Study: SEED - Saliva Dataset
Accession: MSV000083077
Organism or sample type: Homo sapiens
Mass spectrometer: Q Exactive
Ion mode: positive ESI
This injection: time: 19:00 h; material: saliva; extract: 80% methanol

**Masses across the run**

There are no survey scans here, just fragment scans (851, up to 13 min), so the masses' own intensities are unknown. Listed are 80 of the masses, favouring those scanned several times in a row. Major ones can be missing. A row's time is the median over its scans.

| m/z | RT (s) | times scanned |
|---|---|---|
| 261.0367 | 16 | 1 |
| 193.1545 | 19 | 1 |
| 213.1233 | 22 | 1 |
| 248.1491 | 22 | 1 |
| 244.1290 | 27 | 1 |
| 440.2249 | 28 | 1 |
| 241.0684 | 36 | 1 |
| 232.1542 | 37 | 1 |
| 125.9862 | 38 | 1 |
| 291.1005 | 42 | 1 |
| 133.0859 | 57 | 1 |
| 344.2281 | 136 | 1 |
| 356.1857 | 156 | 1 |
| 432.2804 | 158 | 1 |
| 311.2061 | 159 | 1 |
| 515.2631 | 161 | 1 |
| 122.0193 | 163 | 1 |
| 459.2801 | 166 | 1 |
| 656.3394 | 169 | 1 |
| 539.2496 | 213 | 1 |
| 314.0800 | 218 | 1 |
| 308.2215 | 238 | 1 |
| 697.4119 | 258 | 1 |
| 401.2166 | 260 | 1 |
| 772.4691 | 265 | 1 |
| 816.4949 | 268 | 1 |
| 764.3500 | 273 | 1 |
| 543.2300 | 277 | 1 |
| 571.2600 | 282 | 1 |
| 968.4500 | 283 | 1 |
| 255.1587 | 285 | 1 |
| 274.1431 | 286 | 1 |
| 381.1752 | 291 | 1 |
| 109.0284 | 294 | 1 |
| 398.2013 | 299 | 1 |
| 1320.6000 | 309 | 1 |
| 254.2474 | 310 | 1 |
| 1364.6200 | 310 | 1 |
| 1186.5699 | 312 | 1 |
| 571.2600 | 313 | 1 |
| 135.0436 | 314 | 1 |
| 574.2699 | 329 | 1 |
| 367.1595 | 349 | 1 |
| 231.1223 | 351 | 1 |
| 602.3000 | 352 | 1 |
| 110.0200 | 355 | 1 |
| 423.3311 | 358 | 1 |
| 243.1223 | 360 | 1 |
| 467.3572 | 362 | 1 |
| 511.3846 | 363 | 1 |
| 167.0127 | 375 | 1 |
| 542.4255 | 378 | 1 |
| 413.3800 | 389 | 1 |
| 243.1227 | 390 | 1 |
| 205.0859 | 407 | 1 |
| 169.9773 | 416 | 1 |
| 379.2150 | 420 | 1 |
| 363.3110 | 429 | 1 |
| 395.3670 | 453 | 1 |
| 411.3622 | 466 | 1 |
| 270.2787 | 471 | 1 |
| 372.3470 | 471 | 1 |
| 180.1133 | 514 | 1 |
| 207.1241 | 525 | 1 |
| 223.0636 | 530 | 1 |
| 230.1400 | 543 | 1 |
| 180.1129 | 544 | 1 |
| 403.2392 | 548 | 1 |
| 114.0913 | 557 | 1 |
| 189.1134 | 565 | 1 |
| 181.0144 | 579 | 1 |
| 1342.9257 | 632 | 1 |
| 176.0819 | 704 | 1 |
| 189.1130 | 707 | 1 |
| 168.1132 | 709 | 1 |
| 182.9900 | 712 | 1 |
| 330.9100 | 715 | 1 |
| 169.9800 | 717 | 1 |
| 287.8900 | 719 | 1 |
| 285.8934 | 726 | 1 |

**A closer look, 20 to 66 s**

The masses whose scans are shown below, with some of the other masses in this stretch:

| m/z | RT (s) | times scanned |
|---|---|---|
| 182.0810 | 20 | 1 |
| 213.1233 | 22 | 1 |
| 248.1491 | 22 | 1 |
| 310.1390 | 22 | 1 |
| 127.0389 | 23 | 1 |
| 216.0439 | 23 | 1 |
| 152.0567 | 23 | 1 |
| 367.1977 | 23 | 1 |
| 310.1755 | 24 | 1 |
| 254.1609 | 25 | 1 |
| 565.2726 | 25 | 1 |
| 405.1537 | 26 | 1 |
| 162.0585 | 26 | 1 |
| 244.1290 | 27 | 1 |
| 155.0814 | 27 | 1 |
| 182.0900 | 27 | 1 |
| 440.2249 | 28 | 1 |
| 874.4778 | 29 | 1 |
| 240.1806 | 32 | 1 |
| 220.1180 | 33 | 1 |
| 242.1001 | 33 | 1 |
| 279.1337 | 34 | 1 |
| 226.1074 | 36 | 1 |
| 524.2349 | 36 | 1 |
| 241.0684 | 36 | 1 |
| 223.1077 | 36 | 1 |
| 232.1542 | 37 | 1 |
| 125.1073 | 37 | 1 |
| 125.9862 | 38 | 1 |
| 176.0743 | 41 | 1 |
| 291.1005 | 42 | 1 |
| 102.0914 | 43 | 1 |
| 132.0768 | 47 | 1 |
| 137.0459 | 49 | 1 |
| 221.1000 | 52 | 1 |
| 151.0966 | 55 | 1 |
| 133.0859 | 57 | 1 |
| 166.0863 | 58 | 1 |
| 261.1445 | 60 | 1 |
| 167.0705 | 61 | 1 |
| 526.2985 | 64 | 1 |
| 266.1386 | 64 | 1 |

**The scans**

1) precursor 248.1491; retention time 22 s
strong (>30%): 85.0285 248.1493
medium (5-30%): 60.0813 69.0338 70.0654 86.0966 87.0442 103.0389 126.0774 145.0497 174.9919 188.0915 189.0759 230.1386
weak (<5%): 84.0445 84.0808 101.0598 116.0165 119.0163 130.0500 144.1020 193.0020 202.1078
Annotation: Fragments: 189.0759 C8H13O5+, 103.0389 C4H7O3+, 85.0285 C4H5O2+. acylcarnitine; CAR 4:0;O; C11H21NO5; [M+H]+. The places of the oxygens and of any double bond are not determined.

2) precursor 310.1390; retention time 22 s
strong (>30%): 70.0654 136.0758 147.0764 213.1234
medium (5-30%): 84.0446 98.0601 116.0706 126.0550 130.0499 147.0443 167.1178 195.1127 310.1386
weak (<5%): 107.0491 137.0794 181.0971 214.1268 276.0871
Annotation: Peaks explained: 213.1234 C10H17N2O3+, 70.0654 C4H8N+. [M+H]+ of C14H19N3O5; probably tyrosylglutamine, NC(=O)CCC(NC(=O)C(N)Cc1ccc(O)cc1)C(=O)O or a near isomer.

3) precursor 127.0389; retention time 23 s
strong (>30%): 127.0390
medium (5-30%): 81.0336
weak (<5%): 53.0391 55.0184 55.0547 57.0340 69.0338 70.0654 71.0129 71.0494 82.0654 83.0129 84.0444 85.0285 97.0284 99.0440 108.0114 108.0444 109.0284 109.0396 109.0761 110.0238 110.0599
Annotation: Precursor loses H2O to 109.0284, CO to 99.0440, CH2O2 to 81.0336, C2H2O3 to 53.0391. Small ions: 109.0284 C6H5O2+, 99.0440 C5H7O2+, 83.0129 C4H3O2+, 81.0336 C5H5O+, 71.0494 C4H7O+.

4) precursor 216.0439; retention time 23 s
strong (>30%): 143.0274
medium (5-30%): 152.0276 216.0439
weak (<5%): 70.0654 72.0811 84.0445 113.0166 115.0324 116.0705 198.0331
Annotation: Fragments: 152.0276 C6H6N3S+, 143.0274 C5H7N2OS+, 70.0654 C4H8N+. Ion formula probably C7H10N3O3S+.

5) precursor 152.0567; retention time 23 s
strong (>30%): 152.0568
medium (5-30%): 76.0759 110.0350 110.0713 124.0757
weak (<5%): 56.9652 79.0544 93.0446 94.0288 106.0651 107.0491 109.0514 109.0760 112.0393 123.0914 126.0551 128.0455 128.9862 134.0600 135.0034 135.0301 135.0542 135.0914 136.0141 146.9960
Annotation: Precursor loses NH3 to 135.0301. Ion formula probably C5H6N5O+.

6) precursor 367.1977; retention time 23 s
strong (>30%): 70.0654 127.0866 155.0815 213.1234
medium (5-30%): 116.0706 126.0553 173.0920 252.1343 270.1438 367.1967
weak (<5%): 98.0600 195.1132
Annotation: Fragment formulas: 127.0866 C6H11N2O+, 70.0654 C4H8N+. Tentatively NCC(=O)N1CCCC1C(=O)N1CCCC1C(=O)N1CCCC1C(=O)O or a related isomer (C17H26N4O5, [M+H]+). Likely class: Polypeptides.

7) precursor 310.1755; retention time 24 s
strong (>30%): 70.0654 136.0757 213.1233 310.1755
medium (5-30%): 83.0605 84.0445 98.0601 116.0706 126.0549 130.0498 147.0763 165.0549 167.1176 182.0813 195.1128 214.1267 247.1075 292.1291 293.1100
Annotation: Assigned product ions: 213.1233 C10H17N2O3+, 70.0654 C4H8N+. Tentatively Pro-Pro-Pro, O=C(O)C1CCCN1C(=O)C1CCCN1C(=O)C1CCCN1 or a related isomer (C15H23N3O4, [M+H]+).

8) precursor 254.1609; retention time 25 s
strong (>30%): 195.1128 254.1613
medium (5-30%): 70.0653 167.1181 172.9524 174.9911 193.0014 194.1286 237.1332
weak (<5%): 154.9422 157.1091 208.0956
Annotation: Peaks explained: 195.1128 C10H15N2O2+, 194.1286 C10H16N3O+, 167.1181 C9H15N2O+, 70.0653 C4H8N+. Tentatively Verpacamide A, NC(N)=NCCCC1NC(=O)C2CCCN2C1=O or a related isomer (C11H19N5O2, [M+H]+).

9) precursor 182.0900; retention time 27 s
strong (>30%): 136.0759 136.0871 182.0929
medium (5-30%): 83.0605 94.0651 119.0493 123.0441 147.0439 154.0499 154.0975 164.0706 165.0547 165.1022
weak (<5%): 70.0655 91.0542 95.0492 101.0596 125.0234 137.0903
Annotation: Small ions: 83.0605 C4H7N2+.

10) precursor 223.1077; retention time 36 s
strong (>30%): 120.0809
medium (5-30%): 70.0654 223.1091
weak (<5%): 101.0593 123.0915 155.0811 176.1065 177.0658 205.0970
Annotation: Fragments: 177.0658 C9H9N2O2+, 120.0809 C8H10N+, 70.0654 C4H8N+. Likely formula C11H14N2O3 ([M+H]+, ion C11H15N2O3+).

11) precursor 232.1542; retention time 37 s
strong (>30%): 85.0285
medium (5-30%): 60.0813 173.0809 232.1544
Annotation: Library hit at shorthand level: CAR 4:0 | C11H21NO4 | [M+H]+.

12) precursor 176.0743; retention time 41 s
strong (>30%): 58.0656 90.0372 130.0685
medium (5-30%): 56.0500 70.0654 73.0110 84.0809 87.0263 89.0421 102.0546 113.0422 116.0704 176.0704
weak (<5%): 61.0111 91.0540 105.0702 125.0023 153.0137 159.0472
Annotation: Assigned ions: 130.0685 C6H12NS+, 90.0372 C3H8NS+, 73.0110 C3H5S+, 58.0656 C3H8N+. Likely formula C7H13NO2S ([M+H]+, ion C7H14NO2S+). Likely class: Carboxylic acids and derivatives.
Structure candidates for C7H13NO2S [M+H]+, most likely first: 2,2-dimethyl-1,3-thiazinane-4-carboxylic acid, CC1(C)NC(C(=O)O)CCS1 46%; 2-ethyl-1,3-thiazinane-4-carboxylic acid, CCC1NC(C(=O)O)CCS1 11%; other 43%

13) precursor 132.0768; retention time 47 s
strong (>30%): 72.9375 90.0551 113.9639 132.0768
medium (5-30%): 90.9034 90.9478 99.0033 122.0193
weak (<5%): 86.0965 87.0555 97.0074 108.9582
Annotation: [M+H]+ of C4H9N3O2; probably Creatine, CN(CC(=O)O)C(=N)N or a near isomer. Much of the strong signal is not assigned to this ion.

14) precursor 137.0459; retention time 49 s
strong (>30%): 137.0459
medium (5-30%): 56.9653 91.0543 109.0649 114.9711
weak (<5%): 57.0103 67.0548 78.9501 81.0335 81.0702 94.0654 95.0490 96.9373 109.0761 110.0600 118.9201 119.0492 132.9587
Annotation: Ion formula probably C5H5N4O+. The call may need more than this one scan.

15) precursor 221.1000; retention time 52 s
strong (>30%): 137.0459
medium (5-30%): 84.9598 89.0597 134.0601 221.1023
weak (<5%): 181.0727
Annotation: Small ions: 89.0597 C4H9O2+.

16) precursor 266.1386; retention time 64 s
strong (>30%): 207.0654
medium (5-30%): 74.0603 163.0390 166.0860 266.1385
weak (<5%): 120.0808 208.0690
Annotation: The ion is C14H20NO4+.

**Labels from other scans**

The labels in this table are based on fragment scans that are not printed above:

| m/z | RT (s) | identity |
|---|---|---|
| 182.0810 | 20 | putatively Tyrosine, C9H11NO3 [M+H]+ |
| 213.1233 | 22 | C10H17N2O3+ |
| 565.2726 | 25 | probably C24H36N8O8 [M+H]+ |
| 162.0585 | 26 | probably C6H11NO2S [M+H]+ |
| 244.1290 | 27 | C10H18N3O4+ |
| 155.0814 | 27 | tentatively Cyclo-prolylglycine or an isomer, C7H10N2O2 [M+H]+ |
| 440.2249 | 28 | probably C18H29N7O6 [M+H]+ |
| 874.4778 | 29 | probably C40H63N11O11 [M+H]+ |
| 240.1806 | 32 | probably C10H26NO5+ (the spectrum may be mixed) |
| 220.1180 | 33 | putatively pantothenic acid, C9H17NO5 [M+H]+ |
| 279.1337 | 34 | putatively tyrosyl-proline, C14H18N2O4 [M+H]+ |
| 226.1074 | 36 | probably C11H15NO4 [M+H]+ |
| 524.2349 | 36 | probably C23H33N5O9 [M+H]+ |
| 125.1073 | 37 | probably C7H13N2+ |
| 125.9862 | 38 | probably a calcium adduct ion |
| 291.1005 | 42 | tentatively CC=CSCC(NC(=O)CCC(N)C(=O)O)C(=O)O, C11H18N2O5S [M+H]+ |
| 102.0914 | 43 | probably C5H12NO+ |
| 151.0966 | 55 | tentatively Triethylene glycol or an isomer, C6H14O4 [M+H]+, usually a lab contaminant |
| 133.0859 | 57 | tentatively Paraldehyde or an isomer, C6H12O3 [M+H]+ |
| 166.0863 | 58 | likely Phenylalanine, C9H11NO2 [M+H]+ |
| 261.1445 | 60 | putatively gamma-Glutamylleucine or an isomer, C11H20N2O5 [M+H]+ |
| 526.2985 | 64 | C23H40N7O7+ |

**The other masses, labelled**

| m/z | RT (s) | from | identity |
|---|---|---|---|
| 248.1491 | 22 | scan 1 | CAR 4:0;O, C11H21NO5 [M+H]+ |
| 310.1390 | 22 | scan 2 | likely tyrosylglutamine or an isomer, C14H19N3O5 [M+H]+ |
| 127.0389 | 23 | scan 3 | unknown |
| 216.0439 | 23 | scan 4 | tentatively C7H10N3O3S+ |
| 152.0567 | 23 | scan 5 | tentatively C5H6N5O+ |
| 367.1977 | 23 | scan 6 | tentatively NCC(=O)N1CCCC1C(=O)N1CCCC1C(=O)N1CCCC1C(=O)O or an isomer, C17H26N4O5 [M+H]+ |
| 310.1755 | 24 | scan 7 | tentatively Pro-Pro-Pro or an isomer, C15H23N3O4 [M+H]+ |
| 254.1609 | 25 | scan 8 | tentatively Verpacamide A or an isomer, C11H19N5O2 [M+H]+ |
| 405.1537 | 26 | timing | probably [M+K]+ of the molecule that gives 367.1977 (tentatively NCC(=O)N1CCCC1C(=O)N1CCCC1C(=O)N1CCCC1C(=O)O or an isomer) |
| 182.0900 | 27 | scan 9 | unknown |
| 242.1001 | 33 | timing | probably [M+Na]+ of the molecule that gives 220.1180 (putatively pantothenic acid) |
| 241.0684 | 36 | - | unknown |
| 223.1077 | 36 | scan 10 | probably C11H14N2O3 [M+H]+ |
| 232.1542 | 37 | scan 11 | putatively CAR 4:0, C11H21NO4 [M+H]+ |
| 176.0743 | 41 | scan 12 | probably C7H13NO2S [M+H]+ |
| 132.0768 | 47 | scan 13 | likely Creatine or an isomer, C4H9N3O2 [M+H]+ (the spectrum may be mixed) |
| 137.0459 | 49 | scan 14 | tentatively C5H5N4O+ |
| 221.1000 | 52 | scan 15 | unknown |
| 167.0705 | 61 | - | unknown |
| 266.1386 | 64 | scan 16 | C14H20NO4+ |

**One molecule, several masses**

- At 23 s, 2 masses probably come from one molecule, tentatively NCC(=O)N1CCCC1C(=O)N1CCCC1C(=O)N1CCCC1C(=O)O or an isomer (C17H26N4O5): 367.1977 [M+H]+ and 405.1537 [M+K]+.
- At 33 s, 2 masses probably come from one molecule, putatively pantothenic acid (C9H17NO5): 220.1180 [M+H]+ and 242.1001 [M+Na]+.